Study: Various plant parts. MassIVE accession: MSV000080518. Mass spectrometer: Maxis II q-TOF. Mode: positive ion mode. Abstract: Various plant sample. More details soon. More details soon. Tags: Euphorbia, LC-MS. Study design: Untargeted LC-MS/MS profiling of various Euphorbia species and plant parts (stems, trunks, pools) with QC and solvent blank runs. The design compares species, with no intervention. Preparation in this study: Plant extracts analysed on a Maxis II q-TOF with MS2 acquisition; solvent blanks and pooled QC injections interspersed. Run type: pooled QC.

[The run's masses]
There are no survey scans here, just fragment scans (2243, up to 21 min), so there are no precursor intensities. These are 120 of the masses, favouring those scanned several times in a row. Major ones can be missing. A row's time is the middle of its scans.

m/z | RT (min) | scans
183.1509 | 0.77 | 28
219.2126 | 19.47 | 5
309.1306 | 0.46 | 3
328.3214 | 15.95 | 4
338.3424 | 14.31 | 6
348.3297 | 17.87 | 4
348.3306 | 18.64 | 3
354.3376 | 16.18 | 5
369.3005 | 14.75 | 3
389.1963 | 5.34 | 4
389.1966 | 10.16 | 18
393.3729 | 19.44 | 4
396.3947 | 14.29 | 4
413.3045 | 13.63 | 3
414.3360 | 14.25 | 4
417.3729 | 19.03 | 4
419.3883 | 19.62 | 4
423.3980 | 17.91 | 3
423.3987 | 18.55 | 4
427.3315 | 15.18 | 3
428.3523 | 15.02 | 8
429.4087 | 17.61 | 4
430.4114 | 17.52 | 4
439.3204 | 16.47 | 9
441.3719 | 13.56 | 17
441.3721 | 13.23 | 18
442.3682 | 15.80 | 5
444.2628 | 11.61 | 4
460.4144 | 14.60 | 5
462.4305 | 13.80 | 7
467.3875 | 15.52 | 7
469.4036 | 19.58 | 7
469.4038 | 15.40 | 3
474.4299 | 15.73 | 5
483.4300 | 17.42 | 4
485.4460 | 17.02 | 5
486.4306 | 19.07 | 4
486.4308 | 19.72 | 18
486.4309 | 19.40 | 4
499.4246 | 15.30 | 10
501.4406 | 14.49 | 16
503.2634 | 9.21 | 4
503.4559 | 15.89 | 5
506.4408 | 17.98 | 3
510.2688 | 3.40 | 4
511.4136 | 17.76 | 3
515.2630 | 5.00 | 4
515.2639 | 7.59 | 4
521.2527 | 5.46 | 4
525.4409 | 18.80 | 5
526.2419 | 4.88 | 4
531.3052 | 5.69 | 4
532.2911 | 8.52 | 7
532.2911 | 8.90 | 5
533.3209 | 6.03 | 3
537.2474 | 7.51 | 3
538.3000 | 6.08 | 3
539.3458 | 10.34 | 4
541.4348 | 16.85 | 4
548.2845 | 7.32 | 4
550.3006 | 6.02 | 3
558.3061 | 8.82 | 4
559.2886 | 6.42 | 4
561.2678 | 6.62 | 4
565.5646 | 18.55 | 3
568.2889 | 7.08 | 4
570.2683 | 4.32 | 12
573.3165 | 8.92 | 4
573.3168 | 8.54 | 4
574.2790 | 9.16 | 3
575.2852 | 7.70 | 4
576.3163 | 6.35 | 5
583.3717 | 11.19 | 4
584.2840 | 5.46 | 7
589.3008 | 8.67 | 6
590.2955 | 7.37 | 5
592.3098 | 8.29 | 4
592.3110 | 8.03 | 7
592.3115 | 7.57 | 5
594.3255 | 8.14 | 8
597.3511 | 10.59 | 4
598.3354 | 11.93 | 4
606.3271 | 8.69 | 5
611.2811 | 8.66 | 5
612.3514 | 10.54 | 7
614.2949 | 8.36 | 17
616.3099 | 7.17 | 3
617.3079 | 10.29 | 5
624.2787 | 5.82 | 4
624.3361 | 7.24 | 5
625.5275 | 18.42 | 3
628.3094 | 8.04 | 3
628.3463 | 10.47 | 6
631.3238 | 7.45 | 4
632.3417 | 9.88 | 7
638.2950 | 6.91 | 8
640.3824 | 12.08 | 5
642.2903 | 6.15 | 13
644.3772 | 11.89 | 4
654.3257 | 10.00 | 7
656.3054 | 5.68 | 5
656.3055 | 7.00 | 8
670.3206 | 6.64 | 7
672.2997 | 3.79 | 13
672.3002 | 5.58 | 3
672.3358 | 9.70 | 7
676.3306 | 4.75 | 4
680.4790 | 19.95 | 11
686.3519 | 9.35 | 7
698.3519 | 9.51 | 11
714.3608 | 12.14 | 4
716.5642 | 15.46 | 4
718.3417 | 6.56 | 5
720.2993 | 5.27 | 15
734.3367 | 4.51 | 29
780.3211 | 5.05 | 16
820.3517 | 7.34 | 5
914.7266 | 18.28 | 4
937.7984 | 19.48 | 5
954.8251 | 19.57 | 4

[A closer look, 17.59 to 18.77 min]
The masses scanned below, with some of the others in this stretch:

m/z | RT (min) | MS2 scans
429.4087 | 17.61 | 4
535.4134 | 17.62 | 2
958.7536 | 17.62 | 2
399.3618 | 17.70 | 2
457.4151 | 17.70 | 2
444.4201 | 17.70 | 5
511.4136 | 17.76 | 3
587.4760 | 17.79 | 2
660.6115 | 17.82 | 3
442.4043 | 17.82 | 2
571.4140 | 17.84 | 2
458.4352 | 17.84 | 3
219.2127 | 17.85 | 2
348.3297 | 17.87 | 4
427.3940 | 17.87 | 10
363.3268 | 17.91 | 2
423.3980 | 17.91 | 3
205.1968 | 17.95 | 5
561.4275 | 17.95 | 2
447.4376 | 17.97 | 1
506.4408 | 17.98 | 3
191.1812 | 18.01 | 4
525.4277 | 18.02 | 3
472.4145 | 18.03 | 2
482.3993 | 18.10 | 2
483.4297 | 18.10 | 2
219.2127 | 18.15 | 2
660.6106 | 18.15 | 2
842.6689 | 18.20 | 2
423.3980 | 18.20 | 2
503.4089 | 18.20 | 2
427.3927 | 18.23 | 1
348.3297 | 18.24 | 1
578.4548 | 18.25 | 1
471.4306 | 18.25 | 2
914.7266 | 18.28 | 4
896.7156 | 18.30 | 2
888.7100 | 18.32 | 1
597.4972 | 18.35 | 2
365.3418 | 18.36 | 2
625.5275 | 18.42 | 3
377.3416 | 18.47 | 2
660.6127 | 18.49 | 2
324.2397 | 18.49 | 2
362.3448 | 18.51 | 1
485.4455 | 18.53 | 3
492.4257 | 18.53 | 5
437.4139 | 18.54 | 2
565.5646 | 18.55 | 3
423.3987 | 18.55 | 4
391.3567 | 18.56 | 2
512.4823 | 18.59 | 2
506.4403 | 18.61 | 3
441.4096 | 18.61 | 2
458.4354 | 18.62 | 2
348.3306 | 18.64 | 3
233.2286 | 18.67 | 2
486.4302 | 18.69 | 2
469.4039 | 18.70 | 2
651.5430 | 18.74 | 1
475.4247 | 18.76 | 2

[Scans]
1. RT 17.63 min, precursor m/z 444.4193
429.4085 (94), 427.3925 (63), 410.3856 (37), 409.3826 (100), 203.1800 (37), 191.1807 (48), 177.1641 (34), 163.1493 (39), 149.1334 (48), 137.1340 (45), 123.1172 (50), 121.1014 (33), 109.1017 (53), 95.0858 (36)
Assigned product ions: 427.3925 C30H51O+, 409.3826 C30H49+, 191.1807 C14H23+, 149.1334 C11H17+, 123.1172 C9H15+, 109.1017 C8H13+. Likely formula C30H50O ([M+NH4]+, ion C30H54NO+).
Possible structures for C30H50O [M+NH4]+ (probability):
  beta-amyrin, CC1(C)CCC2(C)CCC3(C)C(=CCC4C5(C)CCC(O)C(C)(C)C5CCC43C)C2C1 (21%)
  CC(C)C1=C2CCC3(C)C(CCC4C5(C)CCC(O)C(C)(C)C5CCC43C)C2(C)CC1 (4%)
  something else (75%)

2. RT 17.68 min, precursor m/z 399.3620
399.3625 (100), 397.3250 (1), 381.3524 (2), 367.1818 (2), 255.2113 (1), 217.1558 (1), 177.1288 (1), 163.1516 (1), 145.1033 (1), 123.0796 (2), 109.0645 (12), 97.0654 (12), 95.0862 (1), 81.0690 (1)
Assigned product ions: 109.0645 C7H9O+, 97.0654 C6H9O+. Likely formula C28H46O ([M+H]+, ion C28H47O+). Class: Steroids and steroid derivatives.
Possible structures for C28H46O [M+H]+ (probability):
  campest-4-en-3-one, CC(C)C(C)CCC(C)C1CCC2C3CCC4=CC(=O)CCC4(C)C3CCC12C (43%)
  CCC(C)CCCC(C)C1CCC2C3CCC4=CC(=O)CCC4(C)C3CCC12C (10%)
  CCC(CCCC1CCC2C3CCC4=CC(=O)CCC4(C)C3CCC12C)C(C)C (4%)
  CC(C)CCCC(C)C1CCC2C3C(C)CC4=CC(=O)CCC4(C)C3CCC12C (4%)
  CC(C)CCCC(C)C1CCC2C3CC(C)C4=CC(=O)CCC4(C)C3CCC12C (4%)
  something else (35%)

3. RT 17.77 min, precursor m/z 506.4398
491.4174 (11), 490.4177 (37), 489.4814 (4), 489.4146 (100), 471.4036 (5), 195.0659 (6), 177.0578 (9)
Precursor loses NH3 to 489.4146. Ranked ion formulas (unconfirmed): C28H60NO6+ 0.74. If right, neutral C28H56O6, [M+NH4]+. If C28H60NO6+: fragments: 489.4146 C28H57O6+, 471.4036 C28H55O5+. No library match.

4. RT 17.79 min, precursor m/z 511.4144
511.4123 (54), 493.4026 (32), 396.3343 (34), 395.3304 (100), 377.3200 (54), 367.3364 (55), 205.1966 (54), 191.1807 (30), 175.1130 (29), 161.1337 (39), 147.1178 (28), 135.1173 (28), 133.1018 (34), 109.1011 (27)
Fragment formulas: 395.3304 C28H43O+, 377.3200 C28H41+, 367.3364 C27H43+, 205.1966 C15H25+, 161.1337 C12H17+, 133.1018 C10H13+. Ion formula C34H55O3+; adduct and structure open.

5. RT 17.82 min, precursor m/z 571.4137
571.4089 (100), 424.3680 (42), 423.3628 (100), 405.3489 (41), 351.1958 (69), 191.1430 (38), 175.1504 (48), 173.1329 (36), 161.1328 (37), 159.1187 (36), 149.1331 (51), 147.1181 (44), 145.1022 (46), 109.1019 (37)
By mass alone: 149.1331 C11H17+, 109.1019 C8H13+. No confident formula. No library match.

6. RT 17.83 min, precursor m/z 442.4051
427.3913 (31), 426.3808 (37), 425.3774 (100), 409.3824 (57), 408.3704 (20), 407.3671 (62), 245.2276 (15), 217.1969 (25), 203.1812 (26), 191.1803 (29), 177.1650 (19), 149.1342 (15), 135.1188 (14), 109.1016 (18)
Ion formula C30H52NO+; adduct and structure open. Class: Prenol lipids.

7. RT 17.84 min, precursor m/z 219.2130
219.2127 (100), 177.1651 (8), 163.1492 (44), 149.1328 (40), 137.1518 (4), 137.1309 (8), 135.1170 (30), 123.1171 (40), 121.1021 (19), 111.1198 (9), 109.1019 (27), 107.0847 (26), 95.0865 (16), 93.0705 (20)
Ion formula C16H27+; adduct and structure open.

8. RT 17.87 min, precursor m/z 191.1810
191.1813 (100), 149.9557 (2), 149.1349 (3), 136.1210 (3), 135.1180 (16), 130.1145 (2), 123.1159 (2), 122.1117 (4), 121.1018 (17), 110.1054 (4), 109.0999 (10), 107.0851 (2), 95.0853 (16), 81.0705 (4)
Ion formula C14H23+; adduct and structure open.

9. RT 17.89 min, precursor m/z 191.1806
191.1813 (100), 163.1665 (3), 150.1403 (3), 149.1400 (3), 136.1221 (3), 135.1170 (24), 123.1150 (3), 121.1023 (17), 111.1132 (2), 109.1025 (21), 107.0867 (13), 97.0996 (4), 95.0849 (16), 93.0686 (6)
Ion formula C14H23+; adduct and structure open.

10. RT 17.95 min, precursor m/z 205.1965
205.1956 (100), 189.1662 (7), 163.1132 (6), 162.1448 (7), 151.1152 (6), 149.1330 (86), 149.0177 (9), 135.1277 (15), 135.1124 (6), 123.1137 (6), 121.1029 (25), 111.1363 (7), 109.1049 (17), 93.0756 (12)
Ion formula C15H25+; adduct and structure open.

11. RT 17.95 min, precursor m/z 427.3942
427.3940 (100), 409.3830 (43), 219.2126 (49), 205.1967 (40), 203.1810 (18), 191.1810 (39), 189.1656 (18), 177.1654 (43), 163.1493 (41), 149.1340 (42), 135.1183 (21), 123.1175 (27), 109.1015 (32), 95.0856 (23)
Likely formula C30H50O ([M+H]+, ion C30H51O+). Class: Prenol lipids.

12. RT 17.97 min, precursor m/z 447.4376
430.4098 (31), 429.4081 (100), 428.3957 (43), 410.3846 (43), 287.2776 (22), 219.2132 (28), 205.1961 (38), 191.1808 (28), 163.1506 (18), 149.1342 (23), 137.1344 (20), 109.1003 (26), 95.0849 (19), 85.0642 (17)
Tentative composition C30H56NO+. What was isolated is the M+1 isotope of that ion.

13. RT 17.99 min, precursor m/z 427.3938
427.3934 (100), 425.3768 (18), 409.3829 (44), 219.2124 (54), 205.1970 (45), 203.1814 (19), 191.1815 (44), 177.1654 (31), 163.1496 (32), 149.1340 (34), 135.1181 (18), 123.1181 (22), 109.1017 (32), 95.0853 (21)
Likely formula C30H50O ([M+H]+, ion C30H51O+). Class: Prenol lipids.

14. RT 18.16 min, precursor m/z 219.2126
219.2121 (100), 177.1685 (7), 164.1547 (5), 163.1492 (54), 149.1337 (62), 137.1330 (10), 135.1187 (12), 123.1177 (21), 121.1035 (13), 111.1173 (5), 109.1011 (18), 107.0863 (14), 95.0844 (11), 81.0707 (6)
Ion formula C16H27+; adduct and structure open.

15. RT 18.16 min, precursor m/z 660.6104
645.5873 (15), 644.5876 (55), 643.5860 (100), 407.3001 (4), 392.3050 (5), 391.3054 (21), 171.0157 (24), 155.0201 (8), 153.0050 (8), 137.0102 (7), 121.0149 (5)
Precursor loses NH3 to 643.5860. Ranked ion formulas (unconfirmed): C39H82NO6+ 0.77. If C39H82NO6+: assigned ions: 644.5876 C38H78NO6+, 643.5860 C39H79O6+, 391.3054 C21H43O6+. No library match.

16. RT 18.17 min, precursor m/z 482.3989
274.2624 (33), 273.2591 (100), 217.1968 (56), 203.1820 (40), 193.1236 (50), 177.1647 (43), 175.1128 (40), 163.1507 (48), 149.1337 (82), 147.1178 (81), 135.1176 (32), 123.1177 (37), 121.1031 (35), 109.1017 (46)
Likely formula C32H48O2 ([M+NH4]+, ion C32H52NO2+).

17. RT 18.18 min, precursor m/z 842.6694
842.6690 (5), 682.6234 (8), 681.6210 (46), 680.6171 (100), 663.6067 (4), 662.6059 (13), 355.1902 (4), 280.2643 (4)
Assigned product ions: 680.6171 C42H82NO5+, 662.6059 C42H80NO4+, 355.1902 C22H27O4+, 280.2643 C18H34NO+. Ion formula C48H92NO10+; adduct and structure open. Class: Sphingolipids.

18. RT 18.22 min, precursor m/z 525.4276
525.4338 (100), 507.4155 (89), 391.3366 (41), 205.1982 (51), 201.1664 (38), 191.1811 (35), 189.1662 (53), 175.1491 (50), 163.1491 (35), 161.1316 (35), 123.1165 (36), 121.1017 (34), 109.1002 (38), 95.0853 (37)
Precursor loses H2O to 507.4155. By mass alone: 163.1491 C12H19+, 121.1017 C9H13+. No confident formula. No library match.

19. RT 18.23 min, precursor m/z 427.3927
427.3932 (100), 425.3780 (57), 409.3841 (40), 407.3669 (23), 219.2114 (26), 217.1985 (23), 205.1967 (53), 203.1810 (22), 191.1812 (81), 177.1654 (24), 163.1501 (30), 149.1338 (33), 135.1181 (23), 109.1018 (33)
Ion formula C30H51O+; adduct and structure open. Class: Prenol lipids.

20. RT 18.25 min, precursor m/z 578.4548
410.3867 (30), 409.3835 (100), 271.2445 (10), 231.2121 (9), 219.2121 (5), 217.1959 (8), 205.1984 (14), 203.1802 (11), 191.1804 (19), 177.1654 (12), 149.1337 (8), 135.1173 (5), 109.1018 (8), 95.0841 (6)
Fragment formulas: 409.3835 C30H49+, 203.1802 C15H23+, 191.1804 C14H23+, 177.1654 C13H21+. Likely formula C38H56O3 ([M+NH4]+, ion C38H60NO3+).

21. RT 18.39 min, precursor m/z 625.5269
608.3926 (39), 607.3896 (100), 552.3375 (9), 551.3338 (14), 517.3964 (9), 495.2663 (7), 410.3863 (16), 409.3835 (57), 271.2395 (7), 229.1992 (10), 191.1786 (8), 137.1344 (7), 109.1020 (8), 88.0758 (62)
Tentative composition C40H69N2O3+. Another ion of the same compound would help confirm this. Much of the strong signal is not assigned to this ion.

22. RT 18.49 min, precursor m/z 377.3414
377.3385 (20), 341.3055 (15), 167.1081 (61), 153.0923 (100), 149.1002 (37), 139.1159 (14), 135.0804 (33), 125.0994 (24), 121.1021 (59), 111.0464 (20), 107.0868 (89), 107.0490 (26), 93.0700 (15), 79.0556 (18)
Ranked ion formulas (unconfirmed): C25H45O2+ 0.71. If C25H45O2+: peaks explained: 167.1081 C10H15O2+, 153.0923 C9H13O2+, 135.0804 C9H11O+, 121.1021 C9H13+, 107.0868 C8H11+, 107.0490 C7H7O+. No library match.

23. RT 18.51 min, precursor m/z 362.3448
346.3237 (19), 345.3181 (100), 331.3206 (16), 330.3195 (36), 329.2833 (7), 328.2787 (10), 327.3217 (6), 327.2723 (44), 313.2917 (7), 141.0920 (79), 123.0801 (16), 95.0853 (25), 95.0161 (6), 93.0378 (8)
Precursor loses NH3 to 345.3181, CH4O to 330.3195. No confident formula. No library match.

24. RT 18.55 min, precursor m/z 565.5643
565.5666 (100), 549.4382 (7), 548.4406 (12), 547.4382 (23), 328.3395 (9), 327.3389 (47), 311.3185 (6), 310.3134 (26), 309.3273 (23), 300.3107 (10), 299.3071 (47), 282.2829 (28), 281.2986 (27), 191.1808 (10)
Likely formula C36H72N2O2 ([M+H]+, ion C36H73N2O2+).
Possible structures for C36H72N2O2 [M+H]+ (probability):
  N-[2-(hexadecanoylamino)ethyl]octadecanamide, CCCCCCCCCCCCCCCCCC(=O)NCCNC(=O)CCCCCCCCCCCCCCC (38%)
  N-[4-(hexadecanoylamino)butyl]hexadecanamide, CCCCCCCCCCCCCCCC(=O)NCCCCNC(=O)CCCCCCCCCCCCCCC (16%)
  N-ethyl-N'-hexadecanoyloctadecanehydrazide, CCCCCCCCCCCCCCCCCC(=O)N(CC)NC(=O)CCCCCCCCCCCCCCC (4%)
  something else (42%)

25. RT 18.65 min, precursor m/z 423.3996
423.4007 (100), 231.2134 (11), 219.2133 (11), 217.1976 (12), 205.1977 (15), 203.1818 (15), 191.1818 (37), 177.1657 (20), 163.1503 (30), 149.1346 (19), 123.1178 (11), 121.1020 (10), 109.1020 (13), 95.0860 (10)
Tentative composition C31H51+. This scan alone may not settle the call. Much of the strong signal is not assigned to this ion.

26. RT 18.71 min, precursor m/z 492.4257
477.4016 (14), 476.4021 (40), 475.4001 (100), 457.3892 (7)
Precursor loses NH3 to 475.4001. Ranked ion formulas (unconfirmed): C27H58NO6+ 0.79. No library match.

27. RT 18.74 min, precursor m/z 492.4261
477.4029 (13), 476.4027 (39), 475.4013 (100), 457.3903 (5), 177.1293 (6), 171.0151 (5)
Precursor loses NH3 to 475.4013. Ranked ion formulas (unconfirmed): C27H58NO6+ 0.75. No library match.

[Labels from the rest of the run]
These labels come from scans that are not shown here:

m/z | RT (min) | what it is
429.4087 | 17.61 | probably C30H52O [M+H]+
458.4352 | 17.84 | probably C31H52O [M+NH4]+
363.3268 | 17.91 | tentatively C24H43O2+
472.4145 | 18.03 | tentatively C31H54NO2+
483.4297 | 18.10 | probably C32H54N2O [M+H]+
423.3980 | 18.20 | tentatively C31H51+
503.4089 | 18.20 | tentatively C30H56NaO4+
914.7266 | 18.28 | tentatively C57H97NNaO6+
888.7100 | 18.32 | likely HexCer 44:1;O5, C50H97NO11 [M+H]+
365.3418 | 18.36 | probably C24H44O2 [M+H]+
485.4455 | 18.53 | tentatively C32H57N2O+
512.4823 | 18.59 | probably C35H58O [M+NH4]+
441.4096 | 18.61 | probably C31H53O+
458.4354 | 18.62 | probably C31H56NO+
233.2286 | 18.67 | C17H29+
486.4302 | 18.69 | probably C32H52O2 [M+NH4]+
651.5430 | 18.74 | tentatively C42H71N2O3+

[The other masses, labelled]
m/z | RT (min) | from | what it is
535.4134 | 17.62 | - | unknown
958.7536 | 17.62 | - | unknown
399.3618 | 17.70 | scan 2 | probably C28H46O [M+H]+
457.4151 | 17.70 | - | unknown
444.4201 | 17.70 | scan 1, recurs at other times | probably C30H50O [M+NH4]+ (perhaps background, or a peak's tail)
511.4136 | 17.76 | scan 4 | C34H55O3+
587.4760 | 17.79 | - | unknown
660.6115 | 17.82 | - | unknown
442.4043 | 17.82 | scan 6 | C30H52NO+
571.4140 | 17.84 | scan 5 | unknown
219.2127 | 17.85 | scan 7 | C16H27+
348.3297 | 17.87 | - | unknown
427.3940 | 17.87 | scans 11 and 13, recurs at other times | probably C30H50O [M+H]+ (perhaps background, or a peak's tail)
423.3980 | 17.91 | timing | probably [M+H-H2O]+ of the molecule that gives 458.4352 (C31H52O)
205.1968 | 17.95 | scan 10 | C15H25+
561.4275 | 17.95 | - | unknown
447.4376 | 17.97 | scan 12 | perhaps an isotope peak of C30H56NO+
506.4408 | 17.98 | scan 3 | unknown
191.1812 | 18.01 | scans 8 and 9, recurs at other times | C14H23+ (perhaps background, or a peak's tail)
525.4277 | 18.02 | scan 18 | unknown
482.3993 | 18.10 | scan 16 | probably C32H48O2 [M+NH4]+
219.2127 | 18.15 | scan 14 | C16H27+
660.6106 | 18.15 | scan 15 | unknown
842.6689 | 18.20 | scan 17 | C48H92NO10+
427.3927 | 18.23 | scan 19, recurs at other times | C30H51O+ (perhaps background, or a peak's tail)
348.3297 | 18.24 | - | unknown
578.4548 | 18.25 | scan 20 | probably C38H56O3 [M+NH4]+
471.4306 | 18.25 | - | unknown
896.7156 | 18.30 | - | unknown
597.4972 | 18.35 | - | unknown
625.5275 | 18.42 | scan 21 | tentatively C40H69N2O3+ (the spectrum may be mixed)
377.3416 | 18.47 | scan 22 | unknown
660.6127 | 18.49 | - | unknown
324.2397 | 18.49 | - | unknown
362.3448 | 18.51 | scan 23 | unknown
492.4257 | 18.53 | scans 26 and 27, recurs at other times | unknown (perhaps background, or a peak's tail)
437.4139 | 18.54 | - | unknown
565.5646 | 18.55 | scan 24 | probably C36H72N2O2 [M+H]+
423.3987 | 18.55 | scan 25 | tentatively C31H51+ (the spectrum may be mixed)
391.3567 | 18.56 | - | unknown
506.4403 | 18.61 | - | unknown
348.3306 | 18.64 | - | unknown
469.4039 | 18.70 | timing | probably [M+H]+ of the molecule that gives 486.4302 (C32H52O2)
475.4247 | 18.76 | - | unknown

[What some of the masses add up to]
- At 17.84 min, 2 masses probably come from one molecule, C31H52O: 458.4352 [M+NH4]+ and 423.3980 [M+H-H2O]+.
- At 18.69 min, 2 masses probably come from one molecule, C32H52O2: 486.4302 [M+NH4]+ and 469.4039 [M+H]+.